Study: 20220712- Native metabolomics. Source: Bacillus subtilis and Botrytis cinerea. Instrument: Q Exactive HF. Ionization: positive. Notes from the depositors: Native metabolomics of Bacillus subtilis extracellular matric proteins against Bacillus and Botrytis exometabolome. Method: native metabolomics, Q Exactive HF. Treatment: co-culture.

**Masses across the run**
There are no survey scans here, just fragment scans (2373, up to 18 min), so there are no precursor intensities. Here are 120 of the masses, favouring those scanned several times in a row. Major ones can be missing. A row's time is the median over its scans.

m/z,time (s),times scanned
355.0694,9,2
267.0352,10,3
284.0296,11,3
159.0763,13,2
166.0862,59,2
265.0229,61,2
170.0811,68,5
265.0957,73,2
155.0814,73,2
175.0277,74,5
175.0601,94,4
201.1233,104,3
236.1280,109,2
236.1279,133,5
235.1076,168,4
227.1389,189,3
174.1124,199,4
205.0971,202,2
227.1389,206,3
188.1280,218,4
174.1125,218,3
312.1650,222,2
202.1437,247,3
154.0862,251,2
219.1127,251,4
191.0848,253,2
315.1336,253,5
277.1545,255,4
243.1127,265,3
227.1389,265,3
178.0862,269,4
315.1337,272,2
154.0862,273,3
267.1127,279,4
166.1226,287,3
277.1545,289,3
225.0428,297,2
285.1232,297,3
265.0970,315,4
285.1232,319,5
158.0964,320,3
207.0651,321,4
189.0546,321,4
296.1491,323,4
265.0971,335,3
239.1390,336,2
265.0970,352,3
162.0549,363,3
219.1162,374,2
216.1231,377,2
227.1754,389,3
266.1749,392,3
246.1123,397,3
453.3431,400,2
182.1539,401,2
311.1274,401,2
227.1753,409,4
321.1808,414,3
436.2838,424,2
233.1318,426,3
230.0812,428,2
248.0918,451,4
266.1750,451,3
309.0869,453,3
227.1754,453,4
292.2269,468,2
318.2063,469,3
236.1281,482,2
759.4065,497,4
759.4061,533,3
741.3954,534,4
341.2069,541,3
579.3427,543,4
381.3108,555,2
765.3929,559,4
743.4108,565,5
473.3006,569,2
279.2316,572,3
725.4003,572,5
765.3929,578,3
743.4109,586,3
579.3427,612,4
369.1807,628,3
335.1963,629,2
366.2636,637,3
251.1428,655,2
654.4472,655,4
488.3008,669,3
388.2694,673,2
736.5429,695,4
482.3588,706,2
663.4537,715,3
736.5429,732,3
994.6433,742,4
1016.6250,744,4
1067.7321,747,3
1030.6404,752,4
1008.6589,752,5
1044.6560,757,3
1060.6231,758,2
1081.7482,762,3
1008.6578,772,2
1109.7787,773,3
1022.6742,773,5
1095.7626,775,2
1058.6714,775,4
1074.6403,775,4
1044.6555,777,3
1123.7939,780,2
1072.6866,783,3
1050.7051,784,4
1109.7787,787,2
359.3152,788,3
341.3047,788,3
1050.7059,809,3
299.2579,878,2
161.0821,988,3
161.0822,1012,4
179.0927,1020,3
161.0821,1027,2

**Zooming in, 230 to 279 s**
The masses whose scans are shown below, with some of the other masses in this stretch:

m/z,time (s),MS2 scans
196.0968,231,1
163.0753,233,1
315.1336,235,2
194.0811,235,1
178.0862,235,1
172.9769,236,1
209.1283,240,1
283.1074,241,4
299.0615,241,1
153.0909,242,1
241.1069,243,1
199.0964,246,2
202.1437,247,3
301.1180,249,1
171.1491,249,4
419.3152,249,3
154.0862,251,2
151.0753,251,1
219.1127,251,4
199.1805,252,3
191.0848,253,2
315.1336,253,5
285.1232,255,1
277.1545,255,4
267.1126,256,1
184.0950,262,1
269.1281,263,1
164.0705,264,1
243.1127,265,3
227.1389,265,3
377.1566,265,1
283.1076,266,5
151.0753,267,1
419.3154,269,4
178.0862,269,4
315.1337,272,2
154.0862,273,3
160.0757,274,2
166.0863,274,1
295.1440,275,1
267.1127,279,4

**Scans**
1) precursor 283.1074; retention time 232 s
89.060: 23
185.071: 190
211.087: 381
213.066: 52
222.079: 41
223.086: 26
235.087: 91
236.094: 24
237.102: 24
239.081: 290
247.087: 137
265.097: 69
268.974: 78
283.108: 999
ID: Ion formula C16H15N2O3+; adduct and structure open.
Assigned peaks:
  m/z 185.071 C11H9N2O+
  m/z 211.087 C13H11N2O+
  m/z 213.066 C12H9N2O2+
  m/z 222.079 C14H10N2O+•
  m/z 223.086 C14H11N2O+
  m/z 235.087 C15H11N2O+
  m/z 237.102 C15H13N2O+
  m/z 239.081 C14H11N2O2+
  m/z 247.087 C16H11N2O+
  m/z 283.108 C16H15N2O3+ (precursor)

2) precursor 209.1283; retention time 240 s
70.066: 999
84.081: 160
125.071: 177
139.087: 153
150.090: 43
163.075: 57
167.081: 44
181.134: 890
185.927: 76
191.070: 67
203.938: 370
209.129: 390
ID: Ion formula C11H17N2O2+; adduct and structure open.
Assigned peaks:
  m/z 70.066 C4H8N+
  m/z 84.081 C5H10N+
  m/z 125.071 C6H9N2O+
  m/z 139.087 C7H11N2O+
  m/z 163.075 C10H11O2+
  m/z 167.081 C8H11N2O2+
  m/z 181.134 C10H17N2O+
  m/z 209.129 C11H17N2O2+ (precursor)
Possible structures for C11H16N2O2 [M+H]+ (probability):
  CC(C)C=C1NC(=O)C2CCCN2C1=O: 0.17
  none of these: 0.83

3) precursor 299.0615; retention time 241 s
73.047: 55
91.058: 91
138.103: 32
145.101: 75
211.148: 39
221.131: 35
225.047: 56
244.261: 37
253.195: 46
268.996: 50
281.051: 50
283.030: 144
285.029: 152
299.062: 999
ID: Likely metal adduct ion.

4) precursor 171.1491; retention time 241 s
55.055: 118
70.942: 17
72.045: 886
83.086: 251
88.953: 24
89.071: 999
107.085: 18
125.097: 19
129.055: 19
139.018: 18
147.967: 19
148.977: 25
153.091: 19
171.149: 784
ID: C9H19N2O+; most likely C9H18N2O as [M+H]+. No structure assigned.
Assigned peaks:
  m/z 55.055 C4H7+
  m/z 72.045 C3H6NO+
  m/z 83.086 C6H11+
  m/z 89.071 C3H9N2O+
  m/z 171.149 C9H19N2O+ (precursor)
Possible structures for C9H18N2O [M+H]+ (probability):
  3-Cyclohexyl-1,1-dimethylurea, CN(C)C(=O)NC1CCCCC1: 0.28
  none of these: 0.72

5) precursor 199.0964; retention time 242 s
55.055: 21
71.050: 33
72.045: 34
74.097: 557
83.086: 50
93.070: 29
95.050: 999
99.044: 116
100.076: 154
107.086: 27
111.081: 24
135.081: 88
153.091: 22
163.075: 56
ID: C10H15O4+; most likely C10H14O4 as [M+H]+. No structure assigned.
Assigned peaks:
  m/z 83.086 C6H11+
  m/z 95.050 C6H7O+
  m/z 99.044 C5H7O2+
  m/z 135.081 C9H11O+
  m/z 163.075 C10H11O2+

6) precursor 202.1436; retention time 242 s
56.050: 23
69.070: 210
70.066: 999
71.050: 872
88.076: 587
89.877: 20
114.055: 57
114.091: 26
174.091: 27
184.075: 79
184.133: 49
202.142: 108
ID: C10H20NO3+; most likely C10H19NO3 as [M+H]+. No structure assigned.
Assigned peaks:
  m/z 69.070 C5H9+
  m/z 70.066 C4H8N+
  m/z 71.050 C4H7O+
  m/z 88.076 C4H10NO+
  m/z 114.055 C5H8NO2+
  m/z 202.142 C10H20NO3+ (precursor)

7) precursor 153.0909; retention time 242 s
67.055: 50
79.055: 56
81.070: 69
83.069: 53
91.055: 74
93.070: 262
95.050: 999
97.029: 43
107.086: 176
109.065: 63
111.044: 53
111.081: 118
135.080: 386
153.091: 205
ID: Ion formula C9H13O2+; adduct and structure open.
Assigned peaks:
  m/z 67.055 C5H7+
  m/z 79.055 C6H7+
  m/z 81.070 C6H9+
  m/z 91.055 C7H7+
  m/z 93.070 C7H9+
  m/z 95.050 C6H7O+
  m/z 97.029 C5H5O2+
  m/z 107.086 C8H11+
  m/z 109.065 C7H9O+
  m/z 111.044 C6H7O2+
  m/z 111.081 C7H11O+
  m/z 135.080 C9H11O+
  m/z 153.091 C9H13O2+ (precursor)

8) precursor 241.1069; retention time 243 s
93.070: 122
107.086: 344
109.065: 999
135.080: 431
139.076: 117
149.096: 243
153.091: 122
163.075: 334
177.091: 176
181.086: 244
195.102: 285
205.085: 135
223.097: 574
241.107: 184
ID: C12H17O5+; most likely C12H16O5 as [M+H]+. No structure assigned.
Assigned peaks:
  m/z 93.070 C7H9+
  m/z 107.086 C8H11+
  m/z 109.065 C7H9O+
  m/z 135.080 C9H11O+
  m/z 139.076 C8H11O2+
  m/z 149.096 C10H13O+
  m/z 153.091 C9H13O2+
  m/z 163.075 C10H11O2+
  m/z 177.091 C11H13O2+
  m/z 181.086 C10H13O3+
  m/z 195.102 C11H15O3+
  m/z 223.097 C12H15O4+
  m/z 241.107 C12H17O5+ (precursor)

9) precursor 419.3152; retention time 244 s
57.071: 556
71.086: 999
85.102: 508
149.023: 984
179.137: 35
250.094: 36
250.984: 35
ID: Low-mass fragments fit 85.102 C6H13+, 71.086 C5H11+. No formula scored well. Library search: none.

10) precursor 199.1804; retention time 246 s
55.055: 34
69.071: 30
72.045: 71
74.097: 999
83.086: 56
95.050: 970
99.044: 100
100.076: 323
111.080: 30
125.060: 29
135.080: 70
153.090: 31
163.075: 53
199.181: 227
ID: C11H23N2O+; most likely C11H22N2O as [M+H]+. No structure assigned.
Assigned peaks:
  m/z 72.045 C3H6NO+
  m/z 74.097 C4H12N+
  m/z 83.086 C6H11+
  m/z 95.050 C6H7O+
  m/z 100.076 C5H10NO+
  m/z 199.181 C11H23N2O+ (precursor)
Possible structures for C11H22N2O [M+H]+ (probability):
  3-cyclohexyl-1,1-diethylurea, CCN(CC)C(=O)NC1CCCCC1: 0.13
  Cycluron, CN(C)C(=O)NC1CCCCCCC1: 0.03
  none of these: 0.84

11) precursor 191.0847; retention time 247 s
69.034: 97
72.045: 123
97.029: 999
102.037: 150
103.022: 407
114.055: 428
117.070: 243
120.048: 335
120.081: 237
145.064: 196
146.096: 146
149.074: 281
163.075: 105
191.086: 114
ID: C7H15N2O2S+; most likely C7H14N2O2S as [M+H]+. No structure assigned.
Assigned peaks:
  m/z 69.034 C4H5O+
  m/z 72.045 C3H6NO+
  m/z 97.029 C5H5O2+
  m/z 102.037 C4H8NS+
  m/z 103.022 C4H7OS+
  m/z 114.055 C5H8NO2+
  m/z 120.048 C4H10NOS+
  m/z 149.074 C5H13N2OS+
  m/z 191.086 C7H15N2O2S+ (precursor)
Possible structures for C7H14N2O2S [M+H]+ (probability):
  S-[2-(3-aminopropanoylamino)ethyl] ethanethioate, CC(=O)SCCNC(=O)CCN: 0.44
  none of these: 0.56

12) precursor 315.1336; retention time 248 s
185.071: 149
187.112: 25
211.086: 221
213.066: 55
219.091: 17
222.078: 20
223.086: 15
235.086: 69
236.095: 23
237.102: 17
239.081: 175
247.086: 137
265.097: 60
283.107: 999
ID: C17H19N2O4+; most likely C17H18N2O4 as [M+H]+. No structure assigned.
Assigned peaks:
  m/z 185.071 C11H9N2O+
  m/z 211.086 C13H11N2O+
  m/z 213.066 C12H9N2O2+
  m/z 235.086 C15H11N2O+
  m/z 239.081 C14H11N2O2+
  m/z 247.086 C16H11N2O+
  m/z 265.097 C16H13N2O2+
  m/z 283.107 C16H15N2O3+
Possible structures for C17H18N2O4 [M+H]+ (probability):
  COC(CC(=O)c1nccc2c1[nH]c1ccccc12)C(O)CO (in silico): 0.18
  none of these: 0.82

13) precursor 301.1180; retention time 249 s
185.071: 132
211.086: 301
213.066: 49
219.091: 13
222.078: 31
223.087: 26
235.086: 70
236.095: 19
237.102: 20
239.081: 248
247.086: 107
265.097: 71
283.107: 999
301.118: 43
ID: [M+H]+ of C16H16N2O4; best candidate, uncertain: 3,4,5-trihydroxy-1-(9H-pyrido[3,4-b]indol-1-yl)pentan-1-one, O=C(CC(O)C(O)CO)c1nccc2c1[nH]c1ccccc12.
Assigned peaks:
  m/z 185.071 C11H9N2O+
  m/z 211.086 C13H11N2O+
  m/z 213.066 C12H9N2O2+
  m/z 235.086 C15H11N2O+
  m/z 239.081 C14H11N2O2+
  m/z 247.086 C16H11N2O+
  m/z 265.097 C16H13N2O2+
  m/z 283.107 C16H15N2O3+
  m/z 301.118 C16H17N2O4+ (precursor)
Possible structures for C16H16N2O4 [M+H]+ (probability):
  3,4,5-trihydroxy-1-(9H-pyrido[3,4-b]indol-1-yl)pentan-1-one, O=C(CC(O)C(O)CO)c1nccc2c1[nH]c1ccccc12: 0.64
  3,4,5-trihydroxy-2-(9H-pyrido[3,4-b]indol-1-yl)pentanal, O=CC(c1nccc2c1[nH]c1ccccc12)C(O)C(O)CO: 0.03
  none of these: 0.33

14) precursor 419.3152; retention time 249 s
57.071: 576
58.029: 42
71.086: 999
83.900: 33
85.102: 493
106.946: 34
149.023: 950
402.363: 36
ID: Low-mass fragments fit 149.023 C8H5O3+, 85.102 C6H13+, 71.086 C5H11+. Often a marker: 149.023 (phthalate); isomers are possible. No formula scored well. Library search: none.

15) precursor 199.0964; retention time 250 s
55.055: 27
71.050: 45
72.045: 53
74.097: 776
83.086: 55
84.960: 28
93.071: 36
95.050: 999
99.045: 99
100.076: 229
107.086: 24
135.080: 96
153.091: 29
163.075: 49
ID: C10H15O4+; most likely C10H14O4 as [M+H]+. No structure assigned.

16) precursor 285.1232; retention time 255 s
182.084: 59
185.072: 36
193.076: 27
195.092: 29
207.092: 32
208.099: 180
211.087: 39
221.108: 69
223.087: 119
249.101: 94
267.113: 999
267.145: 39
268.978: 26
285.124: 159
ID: [M+H]+ of C16H16N2O3; a weak lead is Fusarindole D, O=C(CCC(O)CO)c1nccc2c1[nH]c1ccccc12 or something close to it.
Assigned peaks:
  m/z 208.099 C14H12N2+•
  m/z 221.108 C15H13N2+
  m/z 223.087 C14H11N2O+
  m/z 267.113 C16H15N2O2+
  m/z 285.124 C16H17N2O3+ (precursor)
Possible structures for C16H16N2O3 [M+H]+ (probability):
  Fusarindole D, O=C(CCC(O)CO)c1nccc2c1[nH]c1ccccc12: 0.31
  Fusarindole E, O=C(c1nccc2c1[nH]c1ccccc12)C(O)CCCO: 0.08
  CC(O)C(O)CC(=O)c1nccc2c1[nH]c1ccccc12 (in silico): 0.03
  none of these: 0.58

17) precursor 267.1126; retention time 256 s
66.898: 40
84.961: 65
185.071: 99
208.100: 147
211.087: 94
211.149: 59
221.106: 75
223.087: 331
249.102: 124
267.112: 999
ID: Comes out with scan 16, and the two masses fit one molecule, C16H16N2O3, as [M+H]+ there and [M+H-H2O]+ here. The ion is then C16H15N2O2+.
Assigned peaks:
  m/z 185.071 C11H9N2O+
  m/z 208.100 C14H12N2+•
  m/z 211.087 C13H11N2O+
  m/z 223.087 C14H11N2O+
  m/z 249.102 C16H13N2O+
  m/z 267.112 C16H15N2O2+ (precursor)

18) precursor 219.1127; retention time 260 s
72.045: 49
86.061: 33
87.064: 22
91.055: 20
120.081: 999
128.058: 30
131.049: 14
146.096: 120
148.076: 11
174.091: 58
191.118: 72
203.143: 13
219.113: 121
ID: Ion formula C12H15N2O2+; adduct and structure open.
Assigned peaks:
  m/z 72.045 C3H6NO+
  m/z 120.081 C8H10N+
  m/z 146.096 C10H12N+
  m/z 174.091 C11H12NO+
  m/z 191.118 C11H15N2O+
  m/z 219.113 C12H15N2O2+ (precursor)
Possible structures for C12H14N2O2 [M+H]+ (probability):
  Cyclo(L-Phe-Ala), CC1NC(=O)C(Cc2ccccc2)NC1=O: 0.46
  none of these: 0.54

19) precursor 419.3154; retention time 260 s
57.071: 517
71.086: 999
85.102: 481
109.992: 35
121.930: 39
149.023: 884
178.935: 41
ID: Best formula C26H42O4 as [M+H]+; not identified further.
Assigned peaks:
  m/z 57.071 C4H9+
  m/z 71.086 C5H11+
  m/z 85.102 C6H13+
  m/z 149.023 C8H5O3+

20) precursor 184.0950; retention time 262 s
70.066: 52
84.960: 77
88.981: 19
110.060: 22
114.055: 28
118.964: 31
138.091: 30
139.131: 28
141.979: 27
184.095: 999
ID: Neutral losses: CH2O2 to 138.091. Low-mass fragments fit 114.055 C5H8NO2+, 110.060 C6H8NO+, 70.066 C4H8N+. Often a marker: 70.066 (proline immonium); isomers are possible. No formula scored well. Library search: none.

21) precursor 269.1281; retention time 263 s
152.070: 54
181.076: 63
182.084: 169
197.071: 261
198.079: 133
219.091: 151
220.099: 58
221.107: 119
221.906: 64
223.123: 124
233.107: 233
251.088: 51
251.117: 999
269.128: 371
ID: [M+H]+ of C16H16N2O2; a weak lead is 5-(9H-pyrido[3,4-b]indol-1-yl)pent-2-ene-1,5-diol, OCC=CCC(O)c1nccc2c1[nH]c1ccccc12 or something close to it.
Assigned peaks:
  m/z 181.076 C12H9N2+
  m/z 182.084 C12H10N2+•
  m/z 197.071 C12H9N2O+
  m/z 198.079 C12H10N2O+•
  m/z 219.091 C15H11N2+
  m/z 221.107 C15H13N2+
  m/z 223.123 C15H15N2+
  m/z 251.117 C16H15N2O+
  m/z 269.128 C16H17N2O2+ (precursor)
Possible structures for C16H16N2O2 [M+H]+ (probability):
  5-(9H-pyrido[3,4-b]indol-1-yl)pent-2-ene-1,5-diol, OCC=CCC(O)c1nccc2c1[nH]c1ccccc12: 0.34
  C=C(CO)CC(O)c1nccc2c1[nH]c1ccccc12 (in silico): 0.05
  [(2R,5S)-5-(9H-pyrido[3,4-b]indol-1-yl)oxolan-2-yl]methanol, OCC1CCC(c2nccc3c2[nH]c2ccccc23)O1: 0.04
  none of these: 0.57

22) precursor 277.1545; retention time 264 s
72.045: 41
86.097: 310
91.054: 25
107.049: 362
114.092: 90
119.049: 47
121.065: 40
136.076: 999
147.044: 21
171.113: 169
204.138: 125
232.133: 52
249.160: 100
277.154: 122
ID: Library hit: Cyclo(Tyr-Leu); C15H20N2O3; [M+H]+; CC(C)CC1NC(=O)C(Cc2ccc(O)cc2)NC1=O. No standard was run, so an isomer is possible.
Assigned peaks:
  m/z 72.045 C3H6NO+
  m/z 86.097 C5H12N+
  m/z 91.054 C7H7+
  m/z 107.049 C7H7O+
  m/z 114.092 C6H12NO+
  m/z 119.049 C8H7O+
  m/z 121.065 C8H9O+
  m/z 136.076 C8H10NO+
  m/z 147.044 C9H7O2+
  m/z 171.113 C8H15N2O2+
  m/z 204.138 C13H18NO+
  m/z 232.133 C14H18NO2+
  m/z 249.160 C14H21N2O2+
  m/z 277.154 C15H21N2O3+ (precursor)

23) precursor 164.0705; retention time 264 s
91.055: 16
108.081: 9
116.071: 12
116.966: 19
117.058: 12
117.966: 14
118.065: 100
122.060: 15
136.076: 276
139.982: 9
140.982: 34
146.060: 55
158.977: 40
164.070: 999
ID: Ion formula C9H10NO2+; adduct and structure open.
Assigned peaks:
  m/z 91.055 C7H7+
  m/z 118.065 C8H8N+
  m/z 122.060 C7H8NO+
  m/z 136.076 C8H10NO+
  m/z 146.060 C9H8NO+
  m/z 164.070 C9H10NO2+ (precursor)

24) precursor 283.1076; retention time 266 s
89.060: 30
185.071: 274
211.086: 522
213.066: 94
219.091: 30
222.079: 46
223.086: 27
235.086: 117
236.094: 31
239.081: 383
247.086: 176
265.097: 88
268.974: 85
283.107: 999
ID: Ion formula C16H15N2O3+; adduct and structure open.
Assigned peaks:
  m/z 185.071 C11H9N2O+
  m/z 211.086 C13H11N2O+
  m/z 213.066 C12H9N2O2+
  m/z 219.091 C15H11N2+
  m/z 223.086 C14H11N2O+
  m/z 235.086 C15H11N2O+
  m/z 239.081 C14H11N2O2+
  m/z 247.086 C16H11N2O+
  m/z 265.097 C16H13N2O2+
  m/z 283.107 C16H15N2O3+ (precursor)

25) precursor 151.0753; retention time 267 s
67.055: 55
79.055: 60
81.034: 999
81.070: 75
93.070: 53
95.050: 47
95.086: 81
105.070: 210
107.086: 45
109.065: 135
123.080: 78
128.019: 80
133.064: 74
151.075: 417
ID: Ion formula C9H11O2+; adduct and structure open.
Assigned peaks:
  m/z 67.055 C5H7+
  m/z 79.055 C6H7+
  m/z 81.034 C5H5O+
  m/z 81.070 C6H9+
  m/z 93.070 C7H9+
  m/z 95.050 C6H7O+
  m/z 95.086 C7H11+
  m/z 105.070 C8H9+
  m/z 107.086 C8H11+
  m/z 109.065 C7H9O+
  m/z 123.080 C8H11O+
  m/z 133.064 C9H9O+
  m/z 151.075 C9H11O2+ (precursor)

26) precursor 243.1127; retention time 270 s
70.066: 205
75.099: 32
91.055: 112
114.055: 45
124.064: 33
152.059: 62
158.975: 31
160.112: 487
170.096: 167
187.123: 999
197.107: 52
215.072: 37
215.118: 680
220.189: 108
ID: Ion formula C14H15N2O2+; adduct and structure open.
Assigned peaks:
  m/z 70.066 C4H8N+
  m/z 91.055 C7H7+
  m/z 114.055 C5H8NO2+
  m/z 160.112 C11H14N+
  m/z 170.096 C12H12N+
  m/z 187.123 C12H15N2+
  m/z 197.107 C13H13N2+
  m/z 215.118 C13H15N2O+

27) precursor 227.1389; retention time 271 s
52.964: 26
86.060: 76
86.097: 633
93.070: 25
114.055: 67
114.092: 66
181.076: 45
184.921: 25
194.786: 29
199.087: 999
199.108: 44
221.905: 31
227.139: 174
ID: C11H19N2O3+; most likely C11H18N2O3 as [M+H]+. No structure assigned.

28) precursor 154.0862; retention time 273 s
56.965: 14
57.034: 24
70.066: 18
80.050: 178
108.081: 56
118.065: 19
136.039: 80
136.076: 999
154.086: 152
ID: C8H12NO2+; most likely C8H11NO2 as [M+H]+. No structure assigned.
Assigned peaks:
  m/z 80.050 C5H6N+
  m/z 108.081 C7H10N+
  m/z 136.076 C8H10NO+
  m/z 154.086 C8H12NO2+ (precursor)
Possible structures for C8H11NO2 [M+H]+ (probability):
  1-[5-(hydroxymethyl)-1H-pyrrol-2-yl]propan-1-one, CCC(=O)c1ccc(CO)[nH]1: 0.07
  4-(1H-pyrrol-2-yl)butanoic acid, O=C(O)CCCc1ccc[nH]1: 0.04
  none of these: 0.89

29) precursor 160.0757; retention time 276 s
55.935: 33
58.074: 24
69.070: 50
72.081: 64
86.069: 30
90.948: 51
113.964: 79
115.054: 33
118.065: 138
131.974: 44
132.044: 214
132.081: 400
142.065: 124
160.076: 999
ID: Ion formula C10H10NO+; adduct and structure open.
Assigned peaks:
  m/z 115.054 C9H7+
  m/z 118.065 C8H8N+
  m/z 132.044 C8H6NO+
  m/z 132.081 C9H10N+
  m/z 142.065 C10H8N+
  m/z 160.076 C10H10NO+ (precursor)

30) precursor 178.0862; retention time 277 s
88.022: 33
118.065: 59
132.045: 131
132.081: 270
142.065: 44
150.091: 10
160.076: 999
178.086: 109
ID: C10H12NO2+; most likely C10H11NO2 as [M+H]+. No structure assigned.
Assigned peaks:
  m/z 118.065 C8H8N+
  m/z 132.045 C8H6NO+
  m/z 132.081 C9H10N+
  m/z 142.065 C10H8N+
  m/z 160.076 C10H10NO+
  m/z 178.086 C10H12NO2+ (precursor)
Possible structures for C10H11NO2 [M+H]+ (probability):
  3-(2-hydroxyethyl)-1,3-dihydroindol-2-one, O=C1Nc2ccccc2C1CCO: 0.09
  3-hydroxy-1,3,4,5-tetrahydro-1-benzazepin-2-one, O=C1Nc2ccccc2CCC1O: 0.08
  3a-Hydroxyfuroindoline, OC12CCOC1Nc1ccccc12: 0.04
  CC1c2ccccc2NC(=O)C1O (in silico): 0.03
  none of these: 0.76

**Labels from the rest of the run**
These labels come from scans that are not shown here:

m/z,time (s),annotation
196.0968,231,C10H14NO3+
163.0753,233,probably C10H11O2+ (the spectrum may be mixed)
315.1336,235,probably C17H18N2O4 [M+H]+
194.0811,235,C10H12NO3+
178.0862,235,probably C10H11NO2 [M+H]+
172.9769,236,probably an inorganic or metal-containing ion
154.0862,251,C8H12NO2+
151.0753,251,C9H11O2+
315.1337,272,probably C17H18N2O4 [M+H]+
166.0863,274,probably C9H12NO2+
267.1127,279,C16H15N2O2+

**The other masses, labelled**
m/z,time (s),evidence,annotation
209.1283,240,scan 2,C11H17N2O2+
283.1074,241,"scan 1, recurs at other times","C16H15N2O3+ (perhaps background, or a peak's tail)"
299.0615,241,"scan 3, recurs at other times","probably a metal adduct ion (perhaps background, or a peak's tail)"
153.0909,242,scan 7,C9H13O2+
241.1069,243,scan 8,probably C12H16O5 [M+H]+
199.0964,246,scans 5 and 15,probably C10H14O4 [M+H]+
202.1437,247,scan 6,probably C10H19NO3 [M+H]+
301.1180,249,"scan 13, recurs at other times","tentatively 3,4,5-trihydroxy-1-(9H-pyrido[3,4-b]indol-1-yl)pentan-1-one, C16H16N2O4 [M+H]+ (perhaps background, or a peak's tail)"
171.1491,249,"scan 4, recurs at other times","probably C9H18N2O [M+H]+ (perhaps background, or a peak's tail)"
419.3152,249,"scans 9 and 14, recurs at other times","unlabelled (perhaps background, or a peak's tail)"
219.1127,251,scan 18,C12H15N2O2+
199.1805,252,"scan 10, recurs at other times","probably C11H22N2O [M+H]+ (perhaps background, or a peak's tail)"
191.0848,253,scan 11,probably C7H14N2O2S [M+H]+
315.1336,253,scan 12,probably C17H18N2O4 [M+H]+
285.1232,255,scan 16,"tentatively Fusarindole D or an isomer, C16H16N2O3 [M+H]+"
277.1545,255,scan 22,"putatively Cyclo(Tyr-Leu) or an isomer, C15H20N2O3 [M+H]+"
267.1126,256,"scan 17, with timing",probably [M+H-H2O]+ of the molecule that gives 285.1232 (tentatively Fusarindole D or an isomer)
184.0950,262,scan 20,unlabelled
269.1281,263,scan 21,"tentatively 5-(9H-pyrido[3,4-b]indol-1-yl)pent-2-ene-1,5-diol or an isomer, C16H16N2O2 [M+H]+"
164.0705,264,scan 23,C9H10NO2+
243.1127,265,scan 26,C14H15N2O2+
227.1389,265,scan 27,probably C11H18N2O3 [M+H]+
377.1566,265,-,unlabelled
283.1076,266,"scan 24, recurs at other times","C16H15N2O3+ (perhaps background, or a peak's tail)"
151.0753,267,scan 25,C9H11O2+
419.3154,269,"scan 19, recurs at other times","probably C26H42O4 [M+H]+ (perhaps background, or a peak's tail)"
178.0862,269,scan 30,probably C10H11NO2 [M+H]+
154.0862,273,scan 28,probably C8H11NO2 [M+H]+
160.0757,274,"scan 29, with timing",probably [M+H-H2O]+ of the molecule that gives 178.0862 (C10H11NO2)
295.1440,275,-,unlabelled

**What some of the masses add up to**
- At 255 s, 2 masses probably come from one molecule, tentatively Fusarindole D or an isomer (C16H16N2O3): 285.1232 [M+H]+ and 267.1126 [M+H-H2O]+.
- At 269 s, 2 masses probably come from one molecule, C10H11NO2: 178.0862 [M+H]+ and 160.0757 [M+H-H2O]+.